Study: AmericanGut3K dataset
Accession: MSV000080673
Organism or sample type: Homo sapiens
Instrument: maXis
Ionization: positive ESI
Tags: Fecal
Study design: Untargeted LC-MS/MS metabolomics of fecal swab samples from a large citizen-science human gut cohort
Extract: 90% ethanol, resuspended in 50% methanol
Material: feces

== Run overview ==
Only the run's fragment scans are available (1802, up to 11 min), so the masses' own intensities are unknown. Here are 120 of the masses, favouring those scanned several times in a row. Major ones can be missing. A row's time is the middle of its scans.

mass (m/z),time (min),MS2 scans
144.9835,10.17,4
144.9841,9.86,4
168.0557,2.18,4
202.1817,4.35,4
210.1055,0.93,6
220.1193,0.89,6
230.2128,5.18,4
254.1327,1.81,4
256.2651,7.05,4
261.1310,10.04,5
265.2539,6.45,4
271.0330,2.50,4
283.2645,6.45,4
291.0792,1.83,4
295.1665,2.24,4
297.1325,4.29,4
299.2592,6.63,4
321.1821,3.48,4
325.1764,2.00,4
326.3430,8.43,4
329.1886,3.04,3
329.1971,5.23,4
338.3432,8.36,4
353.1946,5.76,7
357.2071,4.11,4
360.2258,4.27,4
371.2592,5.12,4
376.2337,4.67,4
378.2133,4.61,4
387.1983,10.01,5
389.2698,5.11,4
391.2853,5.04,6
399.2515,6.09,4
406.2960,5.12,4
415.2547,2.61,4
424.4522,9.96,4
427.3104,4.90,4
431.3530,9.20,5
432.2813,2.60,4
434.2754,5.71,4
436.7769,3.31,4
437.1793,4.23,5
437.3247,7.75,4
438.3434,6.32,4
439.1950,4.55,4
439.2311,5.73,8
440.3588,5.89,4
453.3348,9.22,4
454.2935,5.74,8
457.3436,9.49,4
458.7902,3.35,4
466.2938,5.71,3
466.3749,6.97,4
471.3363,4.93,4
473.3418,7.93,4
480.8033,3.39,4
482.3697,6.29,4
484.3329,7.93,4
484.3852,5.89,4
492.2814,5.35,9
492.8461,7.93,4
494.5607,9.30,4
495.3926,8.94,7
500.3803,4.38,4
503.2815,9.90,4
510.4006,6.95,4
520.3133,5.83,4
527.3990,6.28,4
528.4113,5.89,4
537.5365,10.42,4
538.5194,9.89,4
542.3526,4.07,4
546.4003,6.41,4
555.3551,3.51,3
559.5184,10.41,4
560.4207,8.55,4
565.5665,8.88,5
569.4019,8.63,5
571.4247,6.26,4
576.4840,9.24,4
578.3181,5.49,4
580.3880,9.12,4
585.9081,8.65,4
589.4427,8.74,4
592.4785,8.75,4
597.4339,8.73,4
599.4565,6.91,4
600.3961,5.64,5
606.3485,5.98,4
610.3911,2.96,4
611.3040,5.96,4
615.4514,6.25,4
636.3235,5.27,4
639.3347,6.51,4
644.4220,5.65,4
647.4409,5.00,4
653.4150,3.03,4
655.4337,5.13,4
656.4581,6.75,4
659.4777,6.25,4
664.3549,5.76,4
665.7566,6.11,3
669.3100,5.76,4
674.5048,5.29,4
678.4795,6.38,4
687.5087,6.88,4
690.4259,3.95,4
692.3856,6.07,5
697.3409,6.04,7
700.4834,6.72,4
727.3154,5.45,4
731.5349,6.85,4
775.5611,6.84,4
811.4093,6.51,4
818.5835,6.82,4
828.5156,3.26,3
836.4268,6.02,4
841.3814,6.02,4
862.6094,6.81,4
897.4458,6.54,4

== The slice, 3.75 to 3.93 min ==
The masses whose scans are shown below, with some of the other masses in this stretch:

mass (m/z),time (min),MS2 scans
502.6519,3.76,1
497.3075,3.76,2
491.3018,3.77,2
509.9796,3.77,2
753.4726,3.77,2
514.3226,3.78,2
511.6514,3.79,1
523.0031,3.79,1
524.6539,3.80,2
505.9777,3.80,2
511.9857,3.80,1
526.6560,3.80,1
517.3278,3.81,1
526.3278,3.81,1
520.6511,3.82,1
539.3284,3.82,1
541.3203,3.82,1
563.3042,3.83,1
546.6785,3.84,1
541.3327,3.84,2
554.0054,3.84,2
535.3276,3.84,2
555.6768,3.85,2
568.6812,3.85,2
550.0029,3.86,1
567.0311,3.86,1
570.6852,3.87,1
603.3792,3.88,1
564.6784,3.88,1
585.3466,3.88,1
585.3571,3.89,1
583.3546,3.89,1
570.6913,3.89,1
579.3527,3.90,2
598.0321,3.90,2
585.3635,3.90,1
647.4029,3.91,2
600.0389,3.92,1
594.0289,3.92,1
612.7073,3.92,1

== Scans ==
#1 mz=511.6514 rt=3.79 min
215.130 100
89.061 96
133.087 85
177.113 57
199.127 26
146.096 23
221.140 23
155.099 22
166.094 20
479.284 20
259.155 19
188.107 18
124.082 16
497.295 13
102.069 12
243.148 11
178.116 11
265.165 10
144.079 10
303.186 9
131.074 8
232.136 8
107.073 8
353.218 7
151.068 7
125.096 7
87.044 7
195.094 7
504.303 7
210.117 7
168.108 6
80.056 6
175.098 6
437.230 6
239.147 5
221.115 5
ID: Low-mass fragments fit 146.096 C10H12N+, 87.044 C4H7O2+.

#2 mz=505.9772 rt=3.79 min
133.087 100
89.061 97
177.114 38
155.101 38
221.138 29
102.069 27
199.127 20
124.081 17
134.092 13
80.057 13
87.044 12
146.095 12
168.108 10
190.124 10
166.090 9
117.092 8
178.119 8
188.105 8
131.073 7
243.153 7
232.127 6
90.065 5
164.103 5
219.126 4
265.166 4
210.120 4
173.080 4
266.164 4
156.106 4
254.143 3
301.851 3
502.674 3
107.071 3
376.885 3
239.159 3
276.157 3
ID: Low-mass fragments fit 146.095 C10H12N+, 117.092 C6H13O2+, 87.044 C4H7O2+.

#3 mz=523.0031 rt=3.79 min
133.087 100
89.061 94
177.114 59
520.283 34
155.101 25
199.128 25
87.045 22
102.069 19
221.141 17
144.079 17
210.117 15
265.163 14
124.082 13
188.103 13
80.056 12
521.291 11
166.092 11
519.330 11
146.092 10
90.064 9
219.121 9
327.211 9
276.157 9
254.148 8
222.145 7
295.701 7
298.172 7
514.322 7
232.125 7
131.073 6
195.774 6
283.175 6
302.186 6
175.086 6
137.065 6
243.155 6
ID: Low-mass fragments fit 146.092 C5H12N3O2+, 89.061 C4H9O2+. Often a marker: 89.061 (polyethylene glycol unit); isomers are possible.

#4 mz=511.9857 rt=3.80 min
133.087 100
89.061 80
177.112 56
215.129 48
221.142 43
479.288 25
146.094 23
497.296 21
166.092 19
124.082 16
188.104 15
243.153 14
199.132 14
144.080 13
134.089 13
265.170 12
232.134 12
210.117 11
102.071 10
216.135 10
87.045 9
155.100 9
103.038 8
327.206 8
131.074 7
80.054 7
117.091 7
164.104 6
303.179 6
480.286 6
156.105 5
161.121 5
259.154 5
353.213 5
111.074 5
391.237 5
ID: Low-mass fragments fit 117.091 C6H13O2+, 103.038 C4H7O3+.

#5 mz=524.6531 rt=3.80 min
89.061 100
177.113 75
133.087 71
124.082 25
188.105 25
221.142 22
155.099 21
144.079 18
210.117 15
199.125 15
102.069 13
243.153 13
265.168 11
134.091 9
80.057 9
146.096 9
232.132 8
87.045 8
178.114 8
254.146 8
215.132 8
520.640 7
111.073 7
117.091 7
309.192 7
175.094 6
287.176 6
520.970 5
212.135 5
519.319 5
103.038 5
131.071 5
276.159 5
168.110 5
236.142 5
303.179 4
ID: Low-mass fragments fit 146.096 C10H12N+, 117.091 C6H13O2+, 103.038 C4H7O3+.

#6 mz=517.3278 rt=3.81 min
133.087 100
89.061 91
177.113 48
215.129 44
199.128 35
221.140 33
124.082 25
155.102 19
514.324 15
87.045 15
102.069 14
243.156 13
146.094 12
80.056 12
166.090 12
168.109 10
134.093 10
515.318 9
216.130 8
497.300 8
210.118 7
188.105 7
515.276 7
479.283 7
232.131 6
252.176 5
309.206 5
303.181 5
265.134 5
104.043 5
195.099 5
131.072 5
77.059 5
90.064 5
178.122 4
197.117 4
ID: Tentative composition C27H50O7P+. A better scan would help confirm this.

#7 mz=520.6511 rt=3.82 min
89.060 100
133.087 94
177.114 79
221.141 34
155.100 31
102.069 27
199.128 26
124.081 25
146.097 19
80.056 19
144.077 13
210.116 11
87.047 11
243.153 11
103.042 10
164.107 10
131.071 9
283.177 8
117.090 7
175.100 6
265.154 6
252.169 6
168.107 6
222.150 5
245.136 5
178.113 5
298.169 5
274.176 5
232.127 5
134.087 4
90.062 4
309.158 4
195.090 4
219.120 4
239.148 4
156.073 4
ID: Low-mass fragments fit 164.107 C10H14NO+, 146.097 C10H12N+, 89.060 C4H9O2+. Often a marker: 89.060 (polyethylene glycol unit); isomers are possible.

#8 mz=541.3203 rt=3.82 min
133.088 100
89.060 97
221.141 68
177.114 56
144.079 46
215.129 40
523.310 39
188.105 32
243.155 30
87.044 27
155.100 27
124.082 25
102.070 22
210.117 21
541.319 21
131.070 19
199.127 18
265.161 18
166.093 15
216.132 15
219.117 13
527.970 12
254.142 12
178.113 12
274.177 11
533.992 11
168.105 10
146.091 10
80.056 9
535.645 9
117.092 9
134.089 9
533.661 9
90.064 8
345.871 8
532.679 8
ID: Composition C25H49O12+; not identified further. A better scan would help confirm this. Much of the strong signal is not assigned to this ion.

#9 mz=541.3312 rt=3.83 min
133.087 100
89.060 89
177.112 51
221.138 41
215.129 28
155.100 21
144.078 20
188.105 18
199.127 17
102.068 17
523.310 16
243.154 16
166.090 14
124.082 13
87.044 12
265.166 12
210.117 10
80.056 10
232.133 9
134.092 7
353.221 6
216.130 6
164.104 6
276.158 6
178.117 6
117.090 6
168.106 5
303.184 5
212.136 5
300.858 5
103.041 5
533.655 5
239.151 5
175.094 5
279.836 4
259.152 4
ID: Low-mass fragments fit 89.060 C4H9O2+, 87.044 C4H7O2+. Often a marker: 89.060 (polyethylene glycol unit); isomers are possible.

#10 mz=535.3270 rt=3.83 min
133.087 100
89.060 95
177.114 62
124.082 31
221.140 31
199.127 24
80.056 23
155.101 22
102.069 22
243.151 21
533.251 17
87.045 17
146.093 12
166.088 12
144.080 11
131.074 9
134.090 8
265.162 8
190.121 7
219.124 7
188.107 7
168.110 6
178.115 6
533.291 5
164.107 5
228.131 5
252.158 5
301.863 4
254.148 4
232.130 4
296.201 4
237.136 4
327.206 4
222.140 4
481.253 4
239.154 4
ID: Tentative composition C30H47O8+. A better scan would help confirm this.

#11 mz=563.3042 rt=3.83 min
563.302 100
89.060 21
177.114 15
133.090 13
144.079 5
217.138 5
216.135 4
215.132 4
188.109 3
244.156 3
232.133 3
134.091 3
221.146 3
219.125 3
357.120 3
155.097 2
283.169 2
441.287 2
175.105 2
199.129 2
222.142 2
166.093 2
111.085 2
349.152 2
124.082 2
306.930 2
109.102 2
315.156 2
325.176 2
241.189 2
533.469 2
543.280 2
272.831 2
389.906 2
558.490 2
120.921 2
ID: Tentative composition C27H47O12+. A better scan would help confirm this.

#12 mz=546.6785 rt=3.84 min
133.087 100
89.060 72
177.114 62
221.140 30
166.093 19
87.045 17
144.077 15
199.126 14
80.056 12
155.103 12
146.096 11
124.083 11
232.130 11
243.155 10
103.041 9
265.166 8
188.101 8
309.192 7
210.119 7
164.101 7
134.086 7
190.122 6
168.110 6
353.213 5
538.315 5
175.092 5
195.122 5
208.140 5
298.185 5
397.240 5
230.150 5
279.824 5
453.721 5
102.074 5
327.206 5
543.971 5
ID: Low-mass fragments fit 146.096 C10H12N+, 89.060 C4H9O2+. Often a marker: 89.060 (polyethylene glycol unit); isomers are possible.

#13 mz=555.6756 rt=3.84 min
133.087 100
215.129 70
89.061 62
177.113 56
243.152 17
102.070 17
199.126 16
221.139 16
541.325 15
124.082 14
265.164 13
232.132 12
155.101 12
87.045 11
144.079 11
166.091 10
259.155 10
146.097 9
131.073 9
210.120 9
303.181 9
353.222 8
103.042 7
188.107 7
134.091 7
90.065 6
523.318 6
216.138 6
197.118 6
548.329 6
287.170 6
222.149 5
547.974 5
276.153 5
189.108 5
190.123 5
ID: Low-mass fragments fit 146.097 C10H12N+, 87.045 C4H7O2+.

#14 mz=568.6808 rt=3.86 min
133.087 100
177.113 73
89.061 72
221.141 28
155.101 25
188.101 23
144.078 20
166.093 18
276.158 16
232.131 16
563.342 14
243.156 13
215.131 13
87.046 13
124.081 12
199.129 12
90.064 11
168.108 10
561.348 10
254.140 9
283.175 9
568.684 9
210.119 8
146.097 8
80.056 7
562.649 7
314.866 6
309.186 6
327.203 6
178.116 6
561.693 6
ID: Low-mass fragments fit 146.097 C10H12N+.

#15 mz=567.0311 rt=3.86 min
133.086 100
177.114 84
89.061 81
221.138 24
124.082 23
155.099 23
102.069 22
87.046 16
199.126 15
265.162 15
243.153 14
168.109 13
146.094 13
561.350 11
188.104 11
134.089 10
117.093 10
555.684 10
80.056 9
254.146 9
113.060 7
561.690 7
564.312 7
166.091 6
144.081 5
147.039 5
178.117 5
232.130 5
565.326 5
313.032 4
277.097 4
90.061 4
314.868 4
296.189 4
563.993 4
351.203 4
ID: Low-mass fragments fit 144.081 C10H10N+.

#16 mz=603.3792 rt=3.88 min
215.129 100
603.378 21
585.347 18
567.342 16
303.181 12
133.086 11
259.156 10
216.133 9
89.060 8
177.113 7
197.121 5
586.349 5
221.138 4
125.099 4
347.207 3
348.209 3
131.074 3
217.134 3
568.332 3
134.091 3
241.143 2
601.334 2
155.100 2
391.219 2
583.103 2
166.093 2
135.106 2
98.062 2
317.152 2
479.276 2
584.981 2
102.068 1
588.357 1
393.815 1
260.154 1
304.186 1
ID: Low-mass fragments fit 89.060 C4H9O2+.

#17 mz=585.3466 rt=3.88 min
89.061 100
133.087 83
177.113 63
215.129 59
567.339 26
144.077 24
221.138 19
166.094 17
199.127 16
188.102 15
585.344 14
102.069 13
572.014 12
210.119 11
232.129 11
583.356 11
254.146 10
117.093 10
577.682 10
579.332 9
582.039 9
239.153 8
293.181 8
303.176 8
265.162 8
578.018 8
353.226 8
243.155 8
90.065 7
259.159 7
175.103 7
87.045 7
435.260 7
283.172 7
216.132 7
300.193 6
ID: Tentative composition C27H53O13+. A better scan would help confirm this.

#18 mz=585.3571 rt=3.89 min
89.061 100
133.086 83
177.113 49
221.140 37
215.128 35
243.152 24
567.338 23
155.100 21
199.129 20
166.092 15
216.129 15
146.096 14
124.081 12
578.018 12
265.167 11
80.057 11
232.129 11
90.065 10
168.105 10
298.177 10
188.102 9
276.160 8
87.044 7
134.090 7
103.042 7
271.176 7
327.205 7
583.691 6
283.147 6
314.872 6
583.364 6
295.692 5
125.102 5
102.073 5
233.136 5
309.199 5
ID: Low-mass fragments fit 146.096 C10H12N+, 87.044 C4H7O2+.

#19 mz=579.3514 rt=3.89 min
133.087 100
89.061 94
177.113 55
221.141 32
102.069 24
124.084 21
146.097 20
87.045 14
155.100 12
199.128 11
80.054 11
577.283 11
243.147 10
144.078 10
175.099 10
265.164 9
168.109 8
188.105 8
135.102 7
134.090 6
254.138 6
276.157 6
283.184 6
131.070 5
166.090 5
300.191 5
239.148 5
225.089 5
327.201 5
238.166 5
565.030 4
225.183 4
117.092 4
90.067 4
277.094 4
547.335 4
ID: Tentative composition C32H51O9+. A better scan would help confirm this.

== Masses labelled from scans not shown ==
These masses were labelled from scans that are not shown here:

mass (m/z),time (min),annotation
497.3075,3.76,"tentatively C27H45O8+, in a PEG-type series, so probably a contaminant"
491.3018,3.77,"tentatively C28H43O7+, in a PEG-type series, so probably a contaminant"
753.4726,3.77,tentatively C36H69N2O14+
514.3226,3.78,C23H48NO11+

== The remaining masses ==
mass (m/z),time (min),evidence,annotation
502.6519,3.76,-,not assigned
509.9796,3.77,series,"probably a PEG-type polymer or detergent, one of a series with steps of C2H4O"
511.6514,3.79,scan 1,not assigned
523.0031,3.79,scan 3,not assigned
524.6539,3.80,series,"probably a PEG-type polymer or detergent, one of a series with steps of C2H4O"
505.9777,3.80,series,"probably a PEG-type polymer or detergent, one of a series with steps of C2H4O"
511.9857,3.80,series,"probably a PEG-type polymer or detergent, one of a series with steps of C2H4O"
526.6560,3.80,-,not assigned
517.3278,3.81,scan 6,tentatively C27H50O7P+
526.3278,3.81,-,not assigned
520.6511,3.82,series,"probably a PEG-type polymer or detergent, one of a series with steps of C2H4O"
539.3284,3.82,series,"probably a PEG-type polymer or detergent, one of a series with steps of C2H4O"
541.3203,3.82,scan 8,probably C25H49O12+ (the spectrum may be mixed)
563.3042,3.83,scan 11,tentatively C27H47O12+
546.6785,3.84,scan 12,not assigned
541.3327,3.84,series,"probably a PEG-type polymer or detergent, one of a series with steps of C2H4O"
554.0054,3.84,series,"probably a PEG-type polymer or detergent, one of a series with steps of C2H4O"
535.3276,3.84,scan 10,"tentatively C30H47O8+, in a PEG-type series, so probably a contaminant"
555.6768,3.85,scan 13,not assigned
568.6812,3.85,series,"probably a PEG-type polymer or detergent, one of a series with steps of C2H4O"
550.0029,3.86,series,"probably a PEG-type polymer or detergent, one of a series with steps of C2H4O"
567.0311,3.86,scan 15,not assigned
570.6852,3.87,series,"probably a PEG-type polymer or detergent, one of a series with steps of C2H4O"
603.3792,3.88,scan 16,not assigned
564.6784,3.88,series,"probably a PEG-type polymer or detergent, one of a series with steps of C2H4O"
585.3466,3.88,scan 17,tentatively C27H53O13+
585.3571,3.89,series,"probably a PEG-type polymer or detergent, one of a series with steps of C2H4O"
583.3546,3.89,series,"probably a PEG-type polymer or detergent, one of a series with steps of C2H4O"
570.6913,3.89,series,"probably a PEG-type polymer or detergent, one of a series with steps of C2H4O"
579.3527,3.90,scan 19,"tentatively C32H51O9+, in a PEG-type series, so probably a contaminant"
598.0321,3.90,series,"probably a PEG-type polymer or detergent, one of a series with steps of C2H4O"
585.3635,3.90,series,"probably a PEG-type polymer or detergent, one of a series with steps of C2H4O"
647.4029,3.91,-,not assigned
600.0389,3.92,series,"probably a PEG-type polymer or detergent, one of a series with steps of C2H4O"
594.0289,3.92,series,"probably a PEG-type polymer or detergent, one of a series with steps of C2H4O"
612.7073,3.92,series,"probably a PEG-type polymer or detergent, one of a series with steps of C2H4O"